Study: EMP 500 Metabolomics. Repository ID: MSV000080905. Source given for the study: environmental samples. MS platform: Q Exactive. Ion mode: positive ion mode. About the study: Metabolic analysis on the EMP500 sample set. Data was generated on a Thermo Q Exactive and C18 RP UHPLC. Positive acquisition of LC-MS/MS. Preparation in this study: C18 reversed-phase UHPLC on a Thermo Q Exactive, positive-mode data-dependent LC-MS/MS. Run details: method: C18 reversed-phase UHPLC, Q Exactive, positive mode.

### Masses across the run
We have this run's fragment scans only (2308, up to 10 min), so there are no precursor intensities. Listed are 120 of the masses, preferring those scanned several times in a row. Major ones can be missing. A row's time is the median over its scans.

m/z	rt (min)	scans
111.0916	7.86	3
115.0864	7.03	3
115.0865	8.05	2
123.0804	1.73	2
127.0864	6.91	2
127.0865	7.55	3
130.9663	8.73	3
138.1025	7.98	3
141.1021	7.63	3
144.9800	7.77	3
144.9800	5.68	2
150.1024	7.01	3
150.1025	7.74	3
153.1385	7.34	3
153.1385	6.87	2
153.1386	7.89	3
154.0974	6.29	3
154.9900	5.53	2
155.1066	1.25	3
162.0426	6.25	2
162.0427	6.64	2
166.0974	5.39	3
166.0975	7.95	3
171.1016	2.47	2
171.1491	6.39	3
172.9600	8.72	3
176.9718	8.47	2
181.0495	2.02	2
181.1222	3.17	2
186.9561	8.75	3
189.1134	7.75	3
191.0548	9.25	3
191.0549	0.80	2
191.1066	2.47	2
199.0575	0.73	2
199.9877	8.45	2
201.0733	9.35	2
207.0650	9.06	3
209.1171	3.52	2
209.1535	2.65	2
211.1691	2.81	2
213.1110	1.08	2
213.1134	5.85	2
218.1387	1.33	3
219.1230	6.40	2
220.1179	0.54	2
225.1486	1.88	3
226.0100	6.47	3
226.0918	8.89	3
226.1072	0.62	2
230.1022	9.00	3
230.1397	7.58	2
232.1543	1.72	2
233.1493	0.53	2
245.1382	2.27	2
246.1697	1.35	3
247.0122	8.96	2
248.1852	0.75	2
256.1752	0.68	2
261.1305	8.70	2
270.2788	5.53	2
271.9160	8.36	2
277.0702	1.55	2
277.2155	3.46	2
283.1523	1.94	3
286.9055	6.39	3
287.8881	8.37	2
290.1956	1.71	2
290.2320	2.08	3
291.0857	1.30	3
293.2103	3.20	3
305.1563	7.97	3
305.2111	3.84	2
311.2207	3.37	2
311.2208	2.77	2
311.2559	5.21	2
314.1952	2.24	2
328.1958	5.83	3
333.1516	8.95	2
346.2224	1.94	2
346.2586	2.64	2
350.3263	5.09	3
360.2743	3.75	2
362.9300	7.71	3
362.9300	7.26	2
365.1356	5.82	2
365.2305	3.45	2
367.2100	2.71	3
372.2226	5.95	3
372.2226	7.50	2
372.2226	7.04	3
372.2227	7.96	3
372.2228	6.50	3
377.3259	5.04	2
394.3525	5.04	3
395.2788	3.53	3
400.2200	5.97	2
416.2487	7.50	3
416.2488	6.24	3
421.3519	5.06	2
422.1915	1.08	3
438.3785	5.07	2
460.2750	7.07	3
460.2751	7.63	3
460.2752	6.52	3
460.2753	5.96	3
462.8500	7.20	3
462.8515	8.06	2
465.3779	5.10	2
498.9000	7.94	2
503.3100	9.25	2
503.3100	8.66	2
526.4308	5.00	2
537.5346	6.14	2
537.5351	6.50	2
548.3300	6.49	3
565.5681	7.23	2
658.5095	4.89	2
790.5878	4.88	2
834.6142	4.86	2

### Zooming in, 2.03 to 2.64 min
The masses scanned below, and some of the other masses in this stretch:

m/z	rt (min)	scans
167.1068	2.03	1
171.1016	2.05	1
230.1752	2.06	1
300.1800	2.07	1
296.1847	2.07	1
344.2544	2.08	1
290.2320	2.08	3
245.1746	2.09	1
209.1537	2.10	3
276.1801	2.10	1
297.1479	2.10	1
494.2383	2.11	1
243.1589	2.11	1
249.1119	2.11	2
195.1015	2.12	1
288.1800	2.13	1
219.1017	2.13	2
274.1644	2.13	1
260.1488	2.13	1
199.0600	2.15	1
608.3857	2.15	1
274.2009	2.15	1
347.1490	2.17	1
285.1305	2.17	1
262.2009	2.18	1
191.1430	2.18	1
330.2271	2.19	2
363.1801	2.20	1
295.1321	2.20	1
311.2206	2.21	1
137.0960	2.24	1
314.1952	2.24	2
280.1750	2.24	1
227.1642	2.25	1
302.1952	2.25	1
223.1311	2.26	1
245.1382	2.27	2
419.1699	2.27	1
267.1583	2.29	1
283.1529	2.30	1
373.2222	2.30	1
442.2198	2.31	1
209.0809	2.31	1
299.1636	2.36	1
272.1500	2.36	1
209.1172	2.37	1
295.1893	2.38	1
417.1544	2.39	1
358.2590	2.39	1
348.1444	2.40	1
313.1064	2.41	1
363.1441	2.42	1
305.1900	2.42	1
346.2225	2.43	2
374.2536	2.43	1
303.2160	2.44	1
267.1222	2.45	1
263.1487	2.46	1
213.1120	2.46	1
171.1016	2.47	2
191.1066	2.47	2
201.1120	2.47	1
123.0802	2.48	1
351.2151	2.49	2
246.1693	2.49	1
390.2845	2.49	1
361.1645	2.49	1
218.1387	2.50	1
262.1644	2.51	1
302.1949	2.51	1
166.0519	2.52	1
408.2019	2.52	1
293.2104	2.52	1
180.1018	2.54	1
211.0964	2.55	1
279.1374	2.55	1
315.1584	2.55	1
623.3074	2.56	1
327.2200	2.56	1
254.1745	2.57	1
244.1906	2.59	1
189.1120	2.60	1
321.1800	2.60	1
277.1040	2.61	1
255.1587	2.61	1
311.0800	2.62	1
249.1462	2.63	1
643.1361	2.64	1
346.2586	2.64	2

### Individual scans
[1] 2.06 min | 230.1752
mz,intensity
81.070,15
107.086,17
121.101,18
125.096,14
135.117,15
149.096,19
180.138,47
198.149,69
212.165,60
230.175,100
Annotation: The ion is C12H24NO3+. Confidence 0.98.
Peak assignments:
81.070 C6H9+
107.086 C8H11+
121.101 C9H13+
125.096 C8H13O+
135.117 C10H15+
149.096 C10H13O+
180.138 C11H18NO+
198.149 C11H20NO2+ (loss of CH4O)
212.165 C12H22NO2+ (loss of H2O)
230.175 C12H24NO3+ precursor

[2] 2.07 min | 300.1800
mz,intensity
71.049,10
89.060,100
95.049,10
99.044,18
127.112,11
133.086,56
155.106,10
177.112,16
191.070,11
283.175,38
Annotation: Ion C15H26NO5+, likely [M+NH4]+ of C15H22O5; structure open. Confidence 0.99.
Peak assignments:
71.049 C4H7O+
89.060 C4H9O2+
95.049 C6H7O+
99.044 C5H7O2+
127.112 C8H15O+
133.086 C6H13O3+
155.106 C9H15O2+
177.112 C8H17O4+

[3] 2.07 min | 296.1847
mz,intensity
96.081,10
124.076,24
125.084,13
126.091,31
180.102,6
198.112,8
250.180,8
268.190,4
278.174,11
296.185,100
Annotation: The ion is C16H26NO4+. Confidence 0.99.
Peak assignments:
96.081 C6H10N+
124.076 C7H10NO+
126.091 C7H12NO+
180.102 C10H14NO2+
198.112 C10H16NO3+ (loss of C6H10O)
250.180 C15H24NO2+ (loss of CH2O2)
268.190 C15H26NO3+ (loss of CO)
278.174 C16H24NO3+ (loss of H2O)
296.185 C16H26NO4+ precursor

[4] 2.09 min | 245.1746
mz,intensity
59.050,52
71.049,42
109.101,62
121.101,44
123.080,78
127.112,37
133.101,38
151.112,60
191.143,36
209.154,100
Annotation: Formula only (level 4): C13H24O4, [M+H]+.
Peak assignments:
59.050 C3H7O+
71.049 C4H7O+
109.101 C8H13+
121.101 C9H13+
123.080 C8H11O+
127.112 C8H15O+
133.101 C10H13+
151.112 C10H15O+
191.143 C13H19O+ (loss of 3 H2O)
209.154 C13H21O2+ (loss of 2 H2O)

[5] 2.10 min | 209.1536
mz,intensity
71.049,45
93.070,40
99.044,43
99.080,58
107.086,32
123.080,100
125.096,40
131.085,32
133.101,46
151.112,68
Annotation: Comes out with scan 4, and the two masses fit one molecule, C13H24O4, as [M+H]+ there and [M+H-2H2O]+ here. The ion is then C13H21O2+.
Peak assignments:
71.049 C4H7O+
93.070 C7H9+
99.044 C5H7O2+
99.080 C6H11O+
107.086 C8H11+
123.080 C8H11O+ (loss of C5H10O)
125.096 C8H13O+ (loss of C5H8O)
131.085 C10H11+
133.101 C10H13+ (loss of C3H8O2)
151.112 C10H15O+ (loss of C3H6O)

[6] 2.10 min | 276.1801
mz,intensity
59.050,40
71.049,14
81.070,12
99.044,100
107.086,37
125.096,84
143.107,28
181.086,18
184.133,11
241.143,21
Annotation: Ion C13H26NO5+, likely [M+NH4]+ of C13H22O5; structure open. Confidence 0.97.
Peak assignments:
59.050 C3H7O+
71.049 C4H7O+
81.070 C6H9+
99.044 C5H7O2+
107.086 C8H11+
125.096 C8H13O+
143.107 C8H15O2+
181.086 C10H13O3+
184.133 C10H18NO2+ (loss of C3H8O3)
241.143 C13H21O4+ (loss of H2O + NH3)

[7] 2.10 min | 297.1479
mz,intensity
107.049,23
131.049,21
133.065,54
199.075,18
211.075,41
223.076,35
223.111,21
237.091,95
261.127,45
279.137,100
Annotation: The ion is C19H21O3+. Confidence 1.00.
Peak assignments:
107.049 C7H7O+
131.049 C9H7O+
133.065 C9H9O+
199.075 C13H11O2+ (loss of C6H10O)
211.075 C14H11O2+ (loss of C5H10O)
223.076 C15H11O2+ (loss of C4H10O)
223.111 C16H15O+ (loss of C3H6O2)
237.091 C16H13O2+ (loss of C3H8O)
261.127 C19H17O+ (loss of 2 H2O)
279.137 C19H19O2+ (loss of H2O)

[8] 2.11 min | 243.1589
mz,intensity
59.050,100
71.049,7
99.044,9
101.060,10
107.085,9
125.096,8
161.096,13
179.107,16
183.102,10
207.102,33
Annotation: The ion is C13H23O4+. Confidence 0.96.
Peak assignments:
59.050 C3H7O+
71.049 C4H7O+
99.044 C5H7O2+
101.060 C5H9O2+
107.085 C8H11+
125.096 C8H13O+
161.096 C11H13O+
179.107 C11H15O2+
183.102 C10H15O3+ (loss of C3H8O)

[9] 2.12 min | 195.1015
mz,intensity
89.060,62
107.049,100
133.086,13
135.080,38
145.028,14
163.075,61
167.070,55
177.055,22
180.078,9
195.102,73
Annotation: The ion is C11H15O3+. Confidence 1.00.
Peak assignments:
107.049 C7H7O+ (loss of C4H8O2)
135.080 C9H11O+ (loss of C2H4O2)
163.075 C10H11O2+ (loss of CH4O)
167.070 C9H11O3+ (loss of C2H4)
195.102 C11H15O3+ precursor

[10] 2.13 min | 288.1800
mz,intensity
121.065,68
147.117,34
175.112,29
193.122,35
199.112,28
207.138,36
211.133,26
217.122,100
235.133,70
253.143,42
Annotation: Ion C14H26NO5+, likely [M+NH4]+ of C14H22O5; structure open. Confidence 0.99.
Peak assignments:
121.065 C8H9O+
147.117 C11H15+
175.112 C12H15O+
193.122 C12H17O2+
199.112 C14H15O+
207.138 C13H19O2+
211.133 C12H19O3+ (loss of C2H7NO2)
217.122 C14H17O2+
235.133 C14H19O3+ (loss of 2 H2O + NH3)
253.143 C14H21O4+ (loss of H2O + NH3)

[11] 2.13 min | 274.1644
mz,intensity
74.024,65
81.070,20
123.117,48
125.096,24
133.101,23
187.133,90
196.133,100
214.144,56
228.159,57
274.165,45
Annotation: Ion C13H24NO5+, likely [M+H]+ of C13H23NO5; structure open. Confidence 0.98.
Peak assignments:
74.024 C2H4NO2+
81.070 C6H9+
123.117 C9H15+
125.096 C8H13O+
133.101 C10H13+
187.133 C10H19O3+ (loss of C3H5NO2)
196.133 C11H18NO2+ (loss of C2H6O3)
214.144 C11H20NO3+ (loss of C2H4O2)
228.159 C12H22NO3+ (loss of CH2O2)
274.165 C13H24NO5+ precursor

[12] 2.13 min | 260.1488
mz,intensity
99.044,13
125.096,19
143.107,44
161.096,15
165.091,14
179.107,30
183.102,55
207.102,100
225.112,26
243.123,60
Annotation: Ion C12H22NO5+, likely [M+NH4]+ of C12H18O5; structure open. Confidence 0.99.
Peak assignments:
99.044 C5H7O2+
125.096 C8H13O+
143.107 C8H15O2+
161.096 C11H13O+
165.091 C10H13O2+
179.107 C11H15O2+
183.102 C10H15O3+ (loss of C2H7NO2)
207.102 C12H15O3+ (loss of 2 H2O + NH3)
225.112 C12H17O4+ (loss of H2O + NH3)
243.123 C12H19O5+ (loss of NH3)

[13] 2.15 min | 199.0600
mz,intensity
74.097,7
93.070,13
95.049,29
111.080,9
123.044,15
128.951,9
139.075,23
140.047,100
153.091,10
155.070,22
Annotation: Ion C9H11O5+, likely [M+H]+ of C9H10O5; structure open. Confidence 0.93. Class: Benzene and substituted derivatives. A better scan would help confirm this.
Peak assignments:
93.070 C7H9+
95.049 C6H7O+
111.080 C7H11O+ (loss of C2O4)
123.044 C7H7O2+ (loss of C2H4O3)
140.047 C7H8O3+•
155.070 C8H11O3+ (loss of CO2)
Candidates for C9H10O5 [M+H]+, with the chance of each:
Syringic acid, COc1cc(C(=O)O)cc(OC)c1O (0.30)
3-Hydroxy-4,5-dimethoxybenzoic acid, COc1cc(C(=O)O)cc(O)c1OC (0.14)
other (0.56)

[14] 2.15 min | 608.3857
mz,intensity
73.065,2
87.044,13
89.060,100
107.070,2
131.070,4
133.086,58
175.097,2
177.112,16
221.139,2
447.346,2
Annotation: [M+NH4]+ of C26H54O14. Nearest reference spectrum HO-PEG13-OH, OCCOCCOCCOCCOCCOCCOCCOCCOCCOCCOCCOCCOCCO; the fit is partial, so an isomer is as likely.
Peak assignments:
73.065 C4H9O+
87.044 C4H7O2+
89.060 C4H9O2+
133.086 C6H13O3+
177.112 C8H17O4+
221.139 C10H21O5+

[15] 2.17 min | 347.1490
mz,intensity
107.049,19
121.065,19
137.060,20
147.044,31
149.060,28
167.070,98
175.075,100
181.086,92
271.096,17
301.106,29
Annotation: Ion C19H23O6+, likely [M+H]+ of C19H22O6; structure open. Confidence 0.98.
Peak assignments:
107.049 C7H7O+
121.065 C8H9O+
137.060 C8H9O2+
147.044 C9H7O2+
149.060 C9H9O2+
167.070 C9H11O3+
175.075 C11H11O2+
181.086 C10H13O3+
271.096 C16H15O4+ (loss of C3H8O2)
301.106 C17H17O5+ (loss of C2H6O)

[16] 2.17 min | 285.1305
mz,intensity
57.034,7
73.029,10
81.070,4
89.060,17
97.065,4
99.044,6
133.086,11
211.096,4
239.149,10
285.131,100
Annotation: A weak lead: MG 9:1;O2, C12H22O6, [M+Na]+. Another ion of the same compound would help confirm this. Confidence 0.68.
Peak assignments:
57.034 C3H5O+
73.029 C3H5O2+
81.070 C6H9+
89.060 C4H9O2+
97.065 C6H9O+
99.044 C5H7O2+
133.086 C6H13O3+
211.096 C11H15O4+
285.131 C12H22NaO6+ precursor

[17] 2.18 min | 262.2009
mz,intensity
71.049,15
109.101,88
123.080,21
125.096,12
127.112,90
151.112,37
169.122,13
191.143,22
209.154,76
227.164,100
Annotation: Ion C13H28NO4+, likely [M+NH4]+ of C13H24O4; structure open. Confidence 0.99.
Peak assignments:
71.049 C4H7O+
109.101 C8H13+
123.080 C8H11O+
125.096 C8H13O+
127.112 C8H15O+
151.112 C10H15O+
169.122 C10H17O2+
191.143 C13H19O+
209.154 C13H21O2+ (loss of 2 H2O + NH3)
227.164 C13H23O3+ (loss of H2O + NH3)
Candidates for C13H24O4 [M+NH4]+, with the chance of each:
CC(=O)CCC(O)C1(C)CCC(C(C)(C)O)O1 (0.11)
other (0.89)

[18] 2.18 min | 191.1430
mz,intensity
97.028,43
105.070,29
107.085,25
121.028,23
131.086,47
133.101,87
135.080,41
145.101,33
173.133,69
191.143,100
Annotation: The ion is C13H19O+. Confidence 1.00.
Peak assignments:
105.070 C8H9+ (loss of C5H10O)
107.085 C8H11+ (loss of C5H8O)
131.086 C10H11+ (loss of C3H8O)
133.101 C10H13+ (loss of C3H6O)
135.080 C9H11O+ (loss of C4H8)
145.101 C11H13+ (loss of C2H6O)
173.133 C13H17+ (loss of H2O)
191.143 C13H19O+ precursor

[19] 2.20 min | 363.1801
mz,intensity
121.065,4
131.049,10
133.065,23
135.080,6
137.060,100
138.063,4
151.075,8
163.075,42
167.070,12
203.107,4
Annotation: Tentative: Secoisolariciresinol (C20H26O6, [M+H]+), COc1cc(CC(CO)C(CO)Cc2ccc(O)c(OC)c2)ccc1O, or a close isomer. Class: Lignans, neolignans and related compounds > Dibenzylbutane lignans.
Peak assignments:
131.049 C9H7O+
133.065 C9H9O+
135.080 C9H11O+
137.060 C8H9O2+
151.075 C9H11O2+
163.075 C10H11O2+
203.107 C13H15O2+

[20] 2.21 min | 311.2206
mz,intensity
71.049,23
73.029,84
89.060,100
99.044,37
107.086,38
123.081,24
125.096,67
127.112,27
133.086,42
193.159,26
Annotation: The ion is C18H31O4+. Confidence 1.00.
Peak assignments:
71.049 C4H7O+
73.029 C3H5O2+
99.044 C5H7O2+
107.086 C8H11+
123.081 C8H11O+
125.096 C8H13O+
127.112 C8H15O+
193.159 C13H21O+

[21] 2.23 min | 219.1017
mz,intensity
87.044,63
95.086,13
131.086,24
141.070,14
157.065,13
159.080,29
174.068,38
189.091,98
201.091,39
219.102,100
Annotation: The ion is C13H15O3+. Confidence 1.00.
Peak assignments:
87.044 C4H7O2+
95.086 C7H11+
131.086 C10H11+ (loss of C3H4O3)
141.070 C11H9+ (loss of C2H6O3)
157.065 C11H9O+ (loss of C2H6O2)
159.080 C11H11O+ (loss of C2H4O2)
174.068 C11H10O2+•
189.091 C12H13O2+ (loss of CH2O)
201.091 C13H13O2+ (loss of H2O)
219.102 C13H15O3+ precursor

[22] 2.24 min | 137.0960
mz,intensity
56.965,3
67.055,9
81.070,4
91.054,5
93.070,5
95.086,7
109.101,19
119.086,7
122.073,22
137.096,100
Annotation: The ion is C9H13O+. Confidence 1.00.
Peak assignments:
67.055 C5H7+ (loss of C4H6O)
81.070 C6H9+ (loss of C3H4O)
91.054 C7H7+ (loss of C2H6O)
93.070 C7H9+ (loss of C2H4O)
95.086 C7H11+ (loss of C2H2O)
109.101 C8H13+ (loss of CO)
119.086 C9H11+ (loss of H2O)
122.073 C8H10O+•
137.096 C9H13O+ precursor

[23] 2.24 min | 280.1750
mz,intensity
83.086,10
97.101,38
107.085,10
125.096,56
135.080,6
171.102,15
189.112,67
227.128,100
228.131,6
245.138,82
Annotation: Appears at about the same time as scan 16, and together they fit one molecule, C12H22O6, as [M+Na]+ there and [M+NH4]+ here. So this ion is probably C12H26NO6+.
Peak assignments:
83.086 C6H11+
97.101 C7H13+
107.085 C8H11+
125.096 C8H13O+
135.080 C9H11O+
171.102 C9H15O3+
189.112 C9H17O4+ (loss of C3H9NO2)
227.128 C12H19O4+ (loss of 2 H2O + NH3)
245.138 C12H21O5+ (loss of H2O + NH3)

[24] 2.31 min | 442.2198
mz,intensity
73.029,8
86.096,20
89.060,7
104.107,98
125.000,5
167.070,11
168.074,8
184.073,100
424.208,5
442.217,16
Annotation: Ion C18H37NO9P+, likely [M+H]+ of C18H36NO9P; structure open. Confidence 0.88.
Peak assignments:
73.029 C3H5O2+
86.096 C5H12N+
89.060 C4H9O2+
104.107 C5H14NO+
125.000 C2H6O4P+
167.070 C9H11O3+
184.073 C5H15NO4P+
424.208 C18H35NO8P+ (loss of H2O)
442.217 C18H37NO9P+ precursor

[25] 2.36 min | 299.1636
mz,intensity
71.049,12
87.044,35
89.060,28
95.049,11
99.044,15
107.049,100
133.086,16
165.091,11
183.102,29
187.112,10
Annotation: The ion is C19H23O3+. Confidence 1.00.
Peak assignments:
71.049 C4H7O+
87.044 C4H7O2+
95.049 C6H7O+
99.044 C5H7O2+
107.049 C7H7O+
165.091 C10H13O2+
183.102 C10H15O3+
187.112 C13H15O+

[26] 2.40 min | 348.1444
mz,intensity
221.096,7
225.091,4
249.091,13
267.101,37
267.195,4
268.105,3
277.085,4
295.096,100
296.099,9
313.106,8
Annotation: Ion C18H22NO6+, likely [M+NH4]+ of C18H18O6; structure open. Confidence 0.97.
Peak assignments:
221.096 C16H13O+
249.091 C17H13O2+
267.101 C17H15O3+
295.096 C18H15O4+ (loss of 2 H2O + NH3)
313.106 C18H17O5+ (loss of H2O + NH3)
Candidates for C18H18O6 [M+NH4]+, with the chance of each:
O=C(O)CCc1ccc(O)c(-c2cc(CCC(=O)O)ccc2O)c1 (0.09)
2,2-bis(3-hydroxyphenyl)hexanedioic acid, O=C(O)CCCC(C(=O)O)(c1cccc(O)c1)c1cccc(O)c1 (0.04)
O=C(O)CCc1cccc(O)c1-c1c(O)cccc1CCC(=O)O (in silico) (0.03)
other (0.84)

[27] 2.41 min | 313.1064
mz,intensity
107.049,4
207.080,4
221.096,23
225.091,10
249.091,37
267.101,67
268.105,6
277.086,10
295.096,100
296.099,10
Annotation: Elutes with scan 26, and the two masses fit one molecule, C18H18O6, as [M+NH4]+ there and [M+H-H2O]+ here. The ion is then C18H17O5+.
Peak assignments:
207.080 C15H11O+
221.096 C16H13O+ (loss of C2H4O4)
225.091 C15H13O2+ (loss of C3H4O3)
249.091 C17H13O2+ (loss of CH2O2 + H2O)
267.101 C17H15O3+ (loss of CH2O2)
277.086 C18H13O3+ (loss of 2 H2O)
295.096 C18H15O4+ (loss of H2O)

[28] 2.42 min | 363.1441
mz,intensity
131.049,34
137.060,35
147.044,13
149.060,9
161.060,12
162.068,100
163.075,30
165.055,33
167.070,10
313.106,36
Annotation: The ion is C19H23O7+. Confidence 1.00. Class: Benzodioxanes.
Peak assignments:
131.049 C9H7O+
137.060 C8H9O2+
147.044 C9H7O2+
149.060 C9H9O2+
161.060 C10H9O2+
162.068 C10H10O2+•
163.075 C10H11O2+
165.055 C9H9O3+
167.070 C9H11O3+
313.106 C18H17O5+

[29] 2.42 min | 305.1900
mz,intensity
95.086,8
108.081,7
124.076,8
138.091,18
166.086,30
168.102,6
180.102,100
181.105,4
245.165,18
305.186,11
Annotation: Small ions: 95.086 C7H11+.

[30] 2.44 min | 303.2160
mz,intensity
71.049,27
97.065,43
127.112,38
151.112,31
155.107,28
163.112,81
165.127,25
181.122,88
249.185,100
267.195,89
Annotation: Ion C16H31O5+, likely [M+H]+ of C16H30O5; structure open. Confidence 0.95.
Peak assignments:
71.049 C4H7O+
97.065 C6H9O+
127.112 C8H15O+
151.112 C10H15O+
155.107 C9H15O2+
163.112 C11H15O+
165.127 C11H17O+
249.185 C16H25O2+ (loss of 3 H2O)
267.195 C16H27O3+ (loss of 2 H2O)

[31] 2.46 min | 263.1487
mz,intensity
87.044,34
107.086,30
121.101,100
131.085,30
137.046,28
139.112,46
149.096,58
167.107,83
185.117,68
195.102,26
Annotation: Ion C12H23O6+, likely [M+H]+ of C12H22O6; structure open. Confidence 0.99.
Peak assignments:
87.044 C4H7O2+
107.086 C8H11+
121.101 C9H13+
131.085 C10H11+
139.112 C9H15O+
149.096 C10H13O+
167.107 C10H15O2+
185.117 C10H17O3+ (loss of C2H6O3)
195.102 C11H15O3+

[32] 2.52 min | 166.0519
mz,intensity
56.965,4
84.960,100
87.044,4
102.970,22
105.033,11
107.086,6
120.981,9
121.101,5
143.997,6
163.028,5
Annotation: Likely calcium adduct ion: CaC5H13NONa+. Confidence 0.63.

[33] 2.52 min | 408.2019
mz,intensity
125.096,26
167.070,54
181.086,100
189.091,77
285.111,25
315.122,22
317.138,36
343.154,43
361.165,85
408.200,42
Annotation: Ion C21H30NO7+, likely [M+NH4]+ of C21H26O7; structure open. Confidence 0.98.
Peak assignments:
125.096 C8H13O+
167.070 C9H11O3+
181.086 C10H13O3+
189.091 C12H13O2+
315.122 C18H19O5+
317.138 C18H21O5+ (loss of C3H9NO2)
343.154 C20H23O5+
361.165 C20H25O6+ (loss of CH5NO)
408.200 C21H30NO7+ precursor
Candidates for C21H26O7 [M+NH4]+, with the chance of each:
COc1cc(C2Oc3c(OC)cc(CCCO)cc3C2CO)cc(OC)c1O (0.12)
COc1cc(C2Oc3c(OC)cc(C(O)C(C)O)cc3C2C)cc(OC)c1O (in silico) (0.04)
other (0.84)

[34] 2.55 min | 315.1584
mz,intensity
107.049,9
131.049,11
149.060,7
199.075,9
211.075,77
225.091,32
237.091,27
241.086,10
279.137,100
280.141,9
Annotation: The ion is C19H23O4+. Confidence 1.00.
Peak assignments:
107.049 C7H7O+
131.049 C9H7O+
149.060 C9H9O2+
199.075 C13H11O2+
211.075 C14H11O2+
225.091 C15H13O2+ (loss of C4H10O2)
237.091 C16H13O2+
241.086 C15H13O3+ (loss of C4H10O)
279.137 C19H19O2+ (loss of 2 H2O)

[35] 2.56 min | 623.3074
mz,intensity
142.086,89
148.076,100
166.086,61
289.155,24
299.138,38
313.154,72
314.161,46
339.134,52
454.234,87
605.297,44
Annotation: Ion C33H43N4O8+, likely [M+H]+ of C33H42N4O8; structure open. Confidence 0.94. Class: Tetrapyrroles and derivatives.
Peak assignments:
142.086 C7H12NO2+
148.076 C9H10NO+
166.086 C9H12NO2+
289.155 C16H21N2O3+
299.138 C17H19N2O3+
313.154 C18H21N2O3+
314.161 C15H24NO6+
339.134 C19H19N2O4+
454.234 C25H32N3O5+
605.297 C33H41N4O7+ (loss of H2O)

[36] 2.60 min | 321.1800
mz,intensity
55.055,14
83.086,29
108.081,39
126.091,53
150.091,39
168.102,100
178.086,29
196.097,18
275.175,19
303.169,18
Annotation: Ion C17H25N2O4+, likely [M+H]+ of C17H24N2O4; structure open. Confidence 0.87.
Peak assignments:
55.055 C4H7+
83.086 C6H11+
108.081 C7H10N+
126.091 C7H12NO+
150.091 C9H12NO+
168.102 C9H14NO2+
178.086 C10H12NO2+
196.097 C10H14NO3+
275.175 C16H23N2O2+ (loss of CH2O2)
303.169 C17H23N2O3+ (loss of H2O)

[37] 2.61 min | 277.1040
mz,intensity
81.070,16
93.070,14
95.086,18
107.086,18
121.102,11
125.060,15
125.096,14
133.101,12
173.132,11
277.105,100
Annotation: Ion C13H18NaO5+, likely [M+Na]+ of C13H18O5; structure open. Confidence 0.93.
Peak assignments:
81.070 C6H9+
93.070 C7H9+
95.086 C7H11+
107.086 C8H11+
121.102 C9H13+
125.060 C7H9O2+
125.096 C8H13O+
133.101 C10H13+
277.105 C13H18NaO5+ precursor

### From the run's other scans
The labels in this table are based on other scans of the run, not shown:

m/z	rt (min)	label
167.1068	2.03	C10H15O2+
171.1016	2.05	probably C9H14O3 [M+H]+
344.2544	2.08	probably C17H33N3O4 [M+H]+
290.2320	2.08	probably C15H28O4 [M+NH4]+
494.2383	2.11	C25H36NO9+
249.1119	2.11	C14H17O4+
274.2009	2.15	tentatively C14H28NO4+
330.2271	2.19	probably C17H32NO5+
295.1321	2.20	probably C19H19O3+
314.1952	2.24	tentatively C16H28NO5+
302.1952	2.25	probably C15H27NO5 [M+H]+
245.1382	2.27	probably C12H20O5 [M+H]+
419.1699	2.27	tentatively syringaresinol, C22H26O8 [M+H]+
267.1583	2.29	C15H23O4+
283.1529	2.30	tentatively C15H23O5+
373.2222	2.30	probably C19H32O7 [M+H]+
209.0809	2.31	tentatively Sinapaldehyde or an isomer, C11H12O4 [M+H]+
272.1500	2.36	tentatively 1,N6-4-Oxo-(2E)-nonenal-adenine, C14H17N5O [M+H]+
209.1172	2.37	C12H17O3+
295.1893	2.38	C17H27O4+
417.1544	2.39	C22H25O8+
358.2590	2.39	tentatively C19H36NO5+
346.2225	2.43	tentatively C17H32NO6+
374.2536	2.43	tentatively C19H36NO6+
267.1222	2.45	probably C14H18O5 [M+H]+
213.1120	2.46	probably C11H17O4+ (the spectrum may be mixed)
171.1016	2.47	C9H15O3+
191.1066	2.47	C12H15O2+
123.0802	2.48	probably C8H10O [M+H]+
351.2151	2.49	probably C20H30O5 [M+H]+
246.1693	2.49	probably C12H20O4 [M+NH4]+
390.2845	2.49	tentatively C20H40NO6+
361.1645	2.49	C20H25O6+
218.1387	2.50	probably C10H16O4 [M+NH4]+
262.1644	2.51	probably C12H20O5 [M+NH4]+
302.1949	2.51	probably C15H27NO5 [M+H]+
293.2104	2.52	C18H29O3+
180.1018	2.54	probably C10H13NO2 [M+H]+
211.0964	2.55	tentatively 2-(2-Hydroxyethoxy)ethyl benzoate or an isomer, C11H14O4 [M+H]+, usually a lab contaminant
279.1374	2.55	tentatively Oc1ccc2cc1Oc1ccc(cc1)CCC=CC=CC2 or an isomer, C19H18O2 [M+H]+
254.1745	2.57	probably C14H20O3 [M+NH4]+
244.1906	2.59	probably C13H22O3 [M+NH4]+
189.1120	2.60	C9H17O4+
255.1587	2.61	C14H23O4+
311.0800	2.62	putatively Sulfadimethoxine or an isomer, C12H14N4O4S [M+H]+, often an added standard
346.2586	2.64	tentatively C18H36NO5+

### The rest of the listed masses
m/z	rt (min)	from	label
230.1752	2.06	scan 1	C12H24NO3+
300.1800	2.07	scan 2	probably C15H22O5 [M+NH4]+
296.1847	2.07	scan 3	C16H26NO4+
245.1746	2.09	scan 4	probably C13H24O4 [M+H]+
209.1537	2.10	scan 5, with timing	probably [M+H-2H2O]+ of the molecule that gives 245.1746 (C13H24O4)
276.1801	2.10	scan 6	probably C13H22O5 [M+NH4]+
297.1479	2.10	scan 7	C19H21O3+
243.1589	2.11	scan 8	C13H23O4+
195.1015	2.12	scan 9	C11H15O3+
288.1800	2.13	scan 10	probably C14H22O5 [M+NH4]+
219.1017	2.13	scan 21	C13H15O3+
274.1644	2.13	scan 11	probably C13H23NO5 [M+H]+
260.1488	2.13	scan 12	probably C12H18O5 [M+NH4]+
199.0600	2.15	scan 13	probably C9H10O5 [M+H]+
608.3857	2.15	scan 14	tentatively HO-PEG13-OH or an isomer, C26H54O14 [M+NH4]+, usually a lab contaminant
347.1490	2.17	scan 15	probably C19H22O6 [M+H]+
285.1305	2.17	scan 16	tentatively MG 9:1;O2, C12H22O6 [M+Na]+
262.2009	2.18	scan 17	probably C13H24O4 [M+NH4]+
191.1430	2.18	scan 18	C13H19O+
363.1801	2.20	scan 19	tentatively Secoisolariciresinol or an isomer, C20H26O6 [M+H]+
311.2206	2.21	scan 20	C18H31O4+
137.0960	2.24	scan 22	C9H13O+
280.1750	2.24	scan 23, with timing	probably [M+NH4]+ of the molecule that gives 285.1305 (tentatively MG 9:1;O2)
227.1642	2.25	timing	probably [M+H-H2O]+ of the molecule that gives 262.2009 (C13H24O4)
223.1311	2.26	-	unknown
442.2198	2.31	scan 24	probably C18H36NO9P [M+H]+
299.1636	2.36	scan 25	C19H23O3+
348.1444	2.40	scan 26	probably C18H18O6 [M+NH4]+
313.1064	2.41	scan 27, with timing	probably [M+H-H2O]+ of the molecule that gives 348.1444 (C18H18O6)
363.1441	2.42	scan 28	C19H23O7+
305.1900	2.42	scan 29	unknown
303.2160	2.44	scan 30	probably C16H30O5 [M+H]+
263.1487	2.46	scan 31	probably C12H22O6 [M+H]+
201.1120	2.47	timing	probably [M+H]+ of the molecule that gives 218.1387 (C10H16O4)
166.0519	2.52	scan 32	probably a calcium adduct ion
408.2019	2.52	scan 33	probably C21H26O7 [M+NH4]+
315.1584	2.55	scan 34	C19H23O4+
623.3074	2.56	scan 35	probably C33H42N4O8 [M+H]+
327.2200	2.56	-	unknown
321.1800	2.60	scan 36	probably C17H24N2O4 [M+H]+
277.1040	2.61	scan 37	probably C13H18O5 [M+Na]+
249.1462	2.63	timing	probably [M+Na]+ of the molecule that gives 244.1906 (C13H22O3)
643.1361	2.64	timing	probably [2M+Na]+ of the molecule that gives 311.0800 (putatively Sulfadimethoxine or an isomer), often an added standard

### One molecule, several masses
- At 2.09 min, 2 masses probably come from one molecule, C13H24O4: 245.1746 [M+H]+ and 209.1537 [M+H-2H2O]+.
- At 2.17 min, 2 masses probably come from one molecule, tentatively MG 9:1;O2 (C12H22O6): 285.1305 [M+Na]+ and 280.1750 [M+NH4]+.
- At 2.18 min, 2 masses probably come from one molecule, C13H24O4: 262.2009 [M+NH4]+ and 227.1642 [M+H-H2O]+.
- At 2.40 min, 2 masses probably come from one molecule, C18H18O6: 348.1444 [M+NH4]+ and 313.1064 [M+H-H2O]+.
- At 2.50 min, 2 masses probably come from one molecule, C10H16O4: 218.1387 [M+NH4]+ and 201.1120 [M+H]+.
- At 2.59 min, 2 masses probably come from one molecule, C13H22O3: 244.1906 [M+NH4]+ and 249.1462 [M+Na]+.
- At 2.62 min, 2 masses probably come from one molecule, putatively Sulfadimethoxine or an isomer (C12H14N4O4S), often an added standard: 311.0800 [M+H]+ and 643.1361 [2M+Na]+.